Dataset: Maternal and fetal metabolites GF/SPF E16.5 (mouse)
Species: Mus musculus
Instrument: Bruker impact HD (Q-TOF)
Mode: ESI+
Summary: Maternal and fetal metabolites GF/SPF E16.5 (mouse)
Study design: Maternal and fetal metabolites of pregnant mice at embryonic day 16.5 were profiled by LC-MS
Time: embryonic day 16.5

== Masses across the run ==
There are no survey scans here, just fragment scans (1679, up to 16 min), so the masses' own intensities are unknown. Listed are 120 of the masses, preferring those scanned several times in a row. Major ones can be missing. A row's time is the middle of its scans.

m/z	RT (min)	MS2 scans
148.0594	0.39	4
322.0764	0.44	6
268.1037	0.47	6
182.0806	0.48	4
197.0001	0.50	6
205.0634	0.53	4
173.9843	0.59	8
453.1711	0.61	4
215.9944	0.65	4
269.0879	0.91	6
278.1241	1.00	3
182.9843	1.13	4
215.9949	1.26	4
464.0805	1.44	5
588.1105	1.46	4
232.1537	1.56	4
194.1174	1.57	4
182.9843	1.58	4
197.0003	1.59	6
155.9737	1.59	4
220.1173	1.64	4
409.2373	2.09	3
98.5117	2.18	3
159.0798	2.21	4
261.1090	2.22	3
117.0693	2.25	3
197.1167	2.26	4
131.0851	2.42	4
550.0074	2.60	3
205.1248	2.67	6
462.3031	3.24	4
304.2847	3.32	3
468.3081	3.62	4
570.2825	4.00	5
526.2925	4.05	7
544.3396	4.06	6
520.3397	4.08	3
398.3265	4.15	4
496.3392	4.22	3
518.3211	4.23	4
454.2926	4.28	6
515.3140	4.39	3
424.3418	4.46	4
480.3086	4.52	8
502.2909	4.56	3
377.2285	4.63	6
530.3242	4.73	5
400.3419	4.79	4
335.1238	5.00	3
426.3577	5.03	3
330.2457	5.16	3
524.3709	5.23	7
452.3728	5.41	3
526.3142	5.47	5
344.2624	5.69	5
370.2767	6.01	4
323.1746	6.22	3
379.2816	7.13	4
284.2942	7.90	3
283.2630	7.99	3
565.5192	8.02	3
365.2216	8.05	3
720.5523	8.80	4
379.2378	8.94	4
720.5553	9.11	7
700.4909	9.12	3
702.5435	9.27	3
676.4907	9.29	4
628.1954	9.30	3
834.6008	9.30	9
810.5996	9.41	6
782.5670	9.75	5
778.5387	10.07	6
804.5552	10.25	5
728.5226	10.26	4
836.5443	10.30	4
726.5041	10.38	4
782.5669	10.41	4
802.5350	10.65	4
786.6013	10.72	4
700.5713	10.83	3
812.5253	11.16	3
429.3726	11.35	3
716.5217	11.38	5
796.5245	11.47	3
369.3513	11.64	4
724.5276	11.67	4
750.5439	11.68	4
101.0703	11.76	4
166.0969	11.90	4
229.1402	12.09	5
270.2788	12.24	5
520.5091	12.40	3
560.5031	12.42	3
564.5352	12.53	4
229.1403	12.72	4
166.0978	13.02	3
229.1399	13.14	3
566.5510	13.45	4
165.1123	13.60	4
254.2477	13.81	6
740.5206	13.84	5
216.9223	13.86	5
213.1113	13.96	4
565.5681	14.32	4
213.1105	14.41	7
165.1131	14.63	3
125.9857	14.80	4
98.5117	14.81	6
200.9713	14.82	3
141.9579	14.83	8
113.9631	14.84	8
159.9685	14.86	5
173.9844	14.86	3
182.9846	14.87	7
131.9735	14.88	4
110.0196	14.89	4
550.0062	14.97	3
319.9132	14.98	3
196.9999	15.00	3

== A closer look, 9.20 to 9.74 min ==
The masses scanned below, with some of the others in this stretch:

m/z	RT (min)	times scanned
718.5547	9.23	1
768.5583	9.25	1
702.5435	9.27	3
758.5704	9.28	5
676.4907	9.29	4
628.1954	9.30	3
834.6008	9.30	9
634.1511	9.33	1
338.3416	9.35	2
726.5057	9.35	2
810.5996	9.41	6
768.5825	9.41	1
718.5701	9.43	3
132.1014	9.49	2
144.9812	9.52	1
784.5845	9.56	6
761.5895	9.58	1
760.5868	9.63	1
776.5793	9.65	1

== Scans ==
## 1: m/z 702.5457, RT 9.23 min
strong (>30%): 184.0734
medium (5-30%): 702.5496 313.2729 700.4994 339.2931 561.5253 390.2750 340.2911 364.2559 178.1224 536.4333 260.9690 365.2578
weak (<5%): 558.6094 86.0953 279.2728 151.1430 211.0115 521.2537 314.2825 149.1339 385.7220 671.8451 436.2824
Tentative composition C39H77NO7P+. Confidence 0.84. Likely class: Glycerophospholipids. A better scan would help confirm this.
Peaks:
  390.2750 C20H41NO4P+
  313.2729 C19H37O3+
  184.0734 C5H15NO4P+
  178.1224 C11H16NO+

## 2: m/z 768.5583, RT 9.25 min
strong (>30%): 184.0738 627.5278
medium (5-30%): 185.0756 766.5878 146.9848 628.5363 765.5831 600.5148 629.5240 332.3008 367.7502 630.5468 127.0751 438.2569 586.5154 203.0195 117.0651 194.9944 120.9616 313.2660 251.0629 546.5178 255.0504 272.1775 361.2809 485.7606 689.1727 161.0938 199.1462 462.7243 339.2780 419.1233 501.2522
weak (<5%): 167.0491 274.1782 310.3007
By mass alone: 127.0751 C7H11O2+, 117.0651 C4H9N2O2+. No confident formula. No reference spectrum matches.

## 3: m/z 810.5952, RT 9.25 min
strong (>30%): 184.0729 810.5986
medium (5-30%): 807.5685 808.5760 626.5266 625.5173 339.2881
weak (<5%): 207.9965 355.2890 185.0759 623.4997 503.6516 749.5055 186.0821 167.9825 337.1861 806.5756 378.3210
Tentative composition C44H86NNaO8P+. Confidence 0.85. Likely class: Glycerophospholipids. Another ion of the same compound would help confirm this.
Peaks:
  810.5986 precursor
  625.5173 C41H69O4+
  339.2881 C21H39O3+
  207.9965 C3H8NNaO6P+

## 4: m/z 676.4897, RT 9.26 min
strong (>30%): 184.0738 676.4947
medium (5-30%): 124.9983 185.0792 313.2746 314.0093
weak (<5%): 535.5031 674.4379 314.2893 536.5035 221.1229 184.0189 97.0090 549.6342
PC 28:1, C36H70NO8P, [M+H]+; phosphatidylcholine by its class-specific fragments.
Peaks:
  676.4947 precursor
  536.5035 C34H66NO3+

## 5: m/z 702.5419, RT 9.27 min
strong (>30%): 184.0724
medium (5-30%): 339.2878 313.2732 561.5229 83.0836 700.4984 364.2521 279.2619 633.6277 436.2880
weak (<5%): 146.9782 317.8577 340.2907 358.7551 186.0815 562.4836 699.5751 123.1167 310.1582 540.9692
Tentative composition C39H77NO7P+. Confidence 0.80. Likely class: Glycerophospholipids.
Peaks:
  561.5229 C37H69O3+
  339.2878 C21H39O3+
  313.2732 C19H37O3+
  184.0724 C5H15NO4P+

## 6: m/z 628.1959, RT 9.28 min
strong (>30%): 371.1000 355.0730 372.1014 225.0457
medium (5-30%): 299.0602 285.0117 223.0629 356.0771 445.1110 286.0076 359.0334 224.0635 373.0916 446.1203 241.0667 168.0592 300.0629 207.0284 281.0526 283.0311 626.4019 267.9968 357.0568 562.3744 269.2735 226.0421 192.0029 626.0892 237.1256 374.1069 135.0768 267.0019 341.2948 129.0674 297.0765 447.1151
Reads as siloxane background ion. Confidence 0.95.

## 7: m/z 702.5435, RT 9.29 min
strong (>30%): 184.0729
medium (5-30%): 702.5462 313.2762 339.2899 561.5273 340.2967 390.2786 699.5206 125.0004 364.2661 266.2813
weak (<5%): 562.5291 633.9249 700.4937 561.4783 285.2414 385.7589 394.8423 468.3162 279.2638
Tentative composition C39H77NO7P+. Confidence 0.87. Likely class: Glycerophospholipids.
Peaks:
  702.5462 precursor
  562.5291 C33H73NO3P+
  339.2899 C24H37N+•
  313.2762 C22H35N+•
  184.0729 C5H15NO4P+

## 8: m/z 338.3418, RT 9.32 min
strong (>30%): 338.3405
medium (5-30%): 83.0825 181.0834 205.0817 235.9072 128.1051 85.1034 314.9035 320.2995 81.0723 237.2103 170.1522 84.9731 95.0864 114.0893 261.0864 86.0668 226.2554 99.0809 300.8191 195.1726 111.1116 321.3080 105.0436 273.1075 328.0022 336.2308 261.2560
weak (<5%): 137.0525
Ion formula C22H44NO+; adduct and structure open. A better scan would help confirm this.

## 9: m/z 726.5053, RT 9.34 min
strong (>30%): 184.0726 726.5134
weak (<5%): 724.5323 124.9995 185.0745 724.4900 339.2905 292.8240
[M+H]+ of PC 32:4, C40H72NO8P (rule-based lipid annotation).
Peaks:
  184.0726 C5H15NO4P+
  124.9995 C2H6O4P+

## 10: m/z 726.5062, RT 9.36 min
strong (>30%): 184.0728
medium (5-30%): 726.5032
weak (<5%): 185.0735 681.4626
A weak lead: PC 32:4, C40H72NO8P, [M+H]+. A better scan would help confirm this. Confidence 0.69.
Peaks:
  726.5032 precursor
  184.0728 C5H15NO4P+

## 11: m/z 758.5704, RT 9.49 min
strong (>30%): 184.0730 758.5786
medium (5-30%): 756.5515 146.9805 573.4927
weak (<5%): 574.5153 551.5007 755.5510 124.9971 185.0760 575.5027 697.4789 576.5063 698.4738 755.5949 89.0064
Ion C42H81NO8P+, likely [M+H]+ of C42H80NO8P; structure open. Confidence 0.92. Likely class: Glycerophospholipids.
Peaks:
  574.5153 C37H68NO3+
  551.5007 C35H67O4+
  184.0730 C5H15NO4P+

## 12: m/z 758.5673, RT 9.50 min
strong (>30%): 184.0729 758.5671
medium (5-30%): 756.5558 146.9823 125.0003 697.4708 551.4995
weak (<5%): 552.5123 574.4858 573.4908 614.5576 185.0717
Likely the lipid PC 34:2 (C42H80NO8P, [M+H]+). A better scan would help confirm this. Confidence 0.82.
Peaks:
  758.5671 precursor
  551.4995 C35H67O4+
  184.0729 C5H15NO4P+

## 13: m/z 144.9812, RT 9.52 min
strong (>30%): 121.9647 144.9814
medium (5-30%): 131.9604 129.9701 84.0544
Reads as inorganic or metal-containing ion. Confidence 0.65.

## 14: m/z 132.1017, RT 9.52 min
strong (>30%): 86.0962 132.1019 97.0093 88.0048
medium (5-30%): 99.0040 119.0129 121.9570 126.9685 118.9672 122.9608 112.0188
Ion C6H14NO2+, likely [M+H]+ of C6H13NO2; structure open. Much of the strong signal is not assigned to this ion.

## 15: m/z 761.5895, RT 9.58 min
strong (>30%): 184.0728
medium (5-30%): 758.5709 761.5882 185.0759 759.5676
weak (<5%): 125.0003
Likely the lipid PC 34:1 (C42H82NO8P, [M+H]+). What was isolated is the M+1 isotope of that ion. Confidence 0.74.

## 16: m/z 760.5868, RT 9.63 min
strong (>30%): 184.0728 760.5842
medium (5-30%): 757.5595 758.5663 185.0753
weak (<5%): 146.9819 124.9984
Ion C42H83NO8P+, likely [M+H]+ of C42H82NO8P; structure open. Confidence 0.95. Likely class: Glycerophospholipids.
Peaks:
  760.5842 precursor
  184.0728 C5H15NO4P+

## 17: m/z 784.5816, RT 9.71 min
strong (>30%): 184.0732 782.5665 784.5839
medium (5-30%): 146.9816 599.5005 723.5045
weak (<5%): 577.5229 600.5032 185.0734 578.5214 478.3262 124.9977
Ion C44H83NO8P+, likely [M+H]+ of C44H82NO8P; structure open. Confidence 0.95. Likely class: Glycerophospholipids.
Peaks:
  784.5839 precursor
  599.5005 C39H67O4+
  184.0732 C5H15NO4P+

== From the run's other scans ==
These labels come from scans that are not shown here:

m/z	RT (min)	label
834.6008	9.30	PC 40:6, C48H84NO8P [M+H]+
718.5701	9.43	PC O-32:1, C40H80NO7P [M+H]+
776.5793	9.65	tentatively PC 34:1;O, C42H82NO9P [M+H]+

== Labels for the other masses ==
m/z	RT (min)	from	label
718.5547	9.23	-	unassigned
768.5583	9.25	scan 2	unassigned
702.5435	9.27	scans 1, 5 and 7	tentatively C39H77NO7P+
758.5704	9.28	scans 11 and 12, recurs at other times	likely PC 34:2, C42H80NO8P [M+H]+ (perhaps background, or a peak's tail)
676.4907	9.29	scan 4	PC 28:1, C36H70NO8P [M+H]+
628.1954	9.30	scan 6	probably a siloxane background ion
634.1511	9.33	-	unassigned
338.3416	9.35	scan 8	probably C22H44NO+
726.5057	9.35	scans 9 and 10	PC 32:4, C40H72NO8P [M+H]+
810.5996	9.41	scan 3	tentatively C44H86NNaO8P+
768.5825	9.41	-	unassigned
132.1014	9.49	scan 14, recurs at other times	probably C6H13NO2 [M+H]+ (the spectrum may be mixed) (perhaps background, or a peak's tail)
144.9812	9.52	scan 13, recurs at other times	probably an inorganic or metal-containing ion (perhaps background, or a peak's tail)
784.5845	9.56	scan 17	probably C44H82NO8P [M+H]+
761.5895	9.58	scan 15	perhaps an isotope peak of C42H83NO8P+
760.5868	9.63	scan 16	probably C42H82NO8P [M+H]+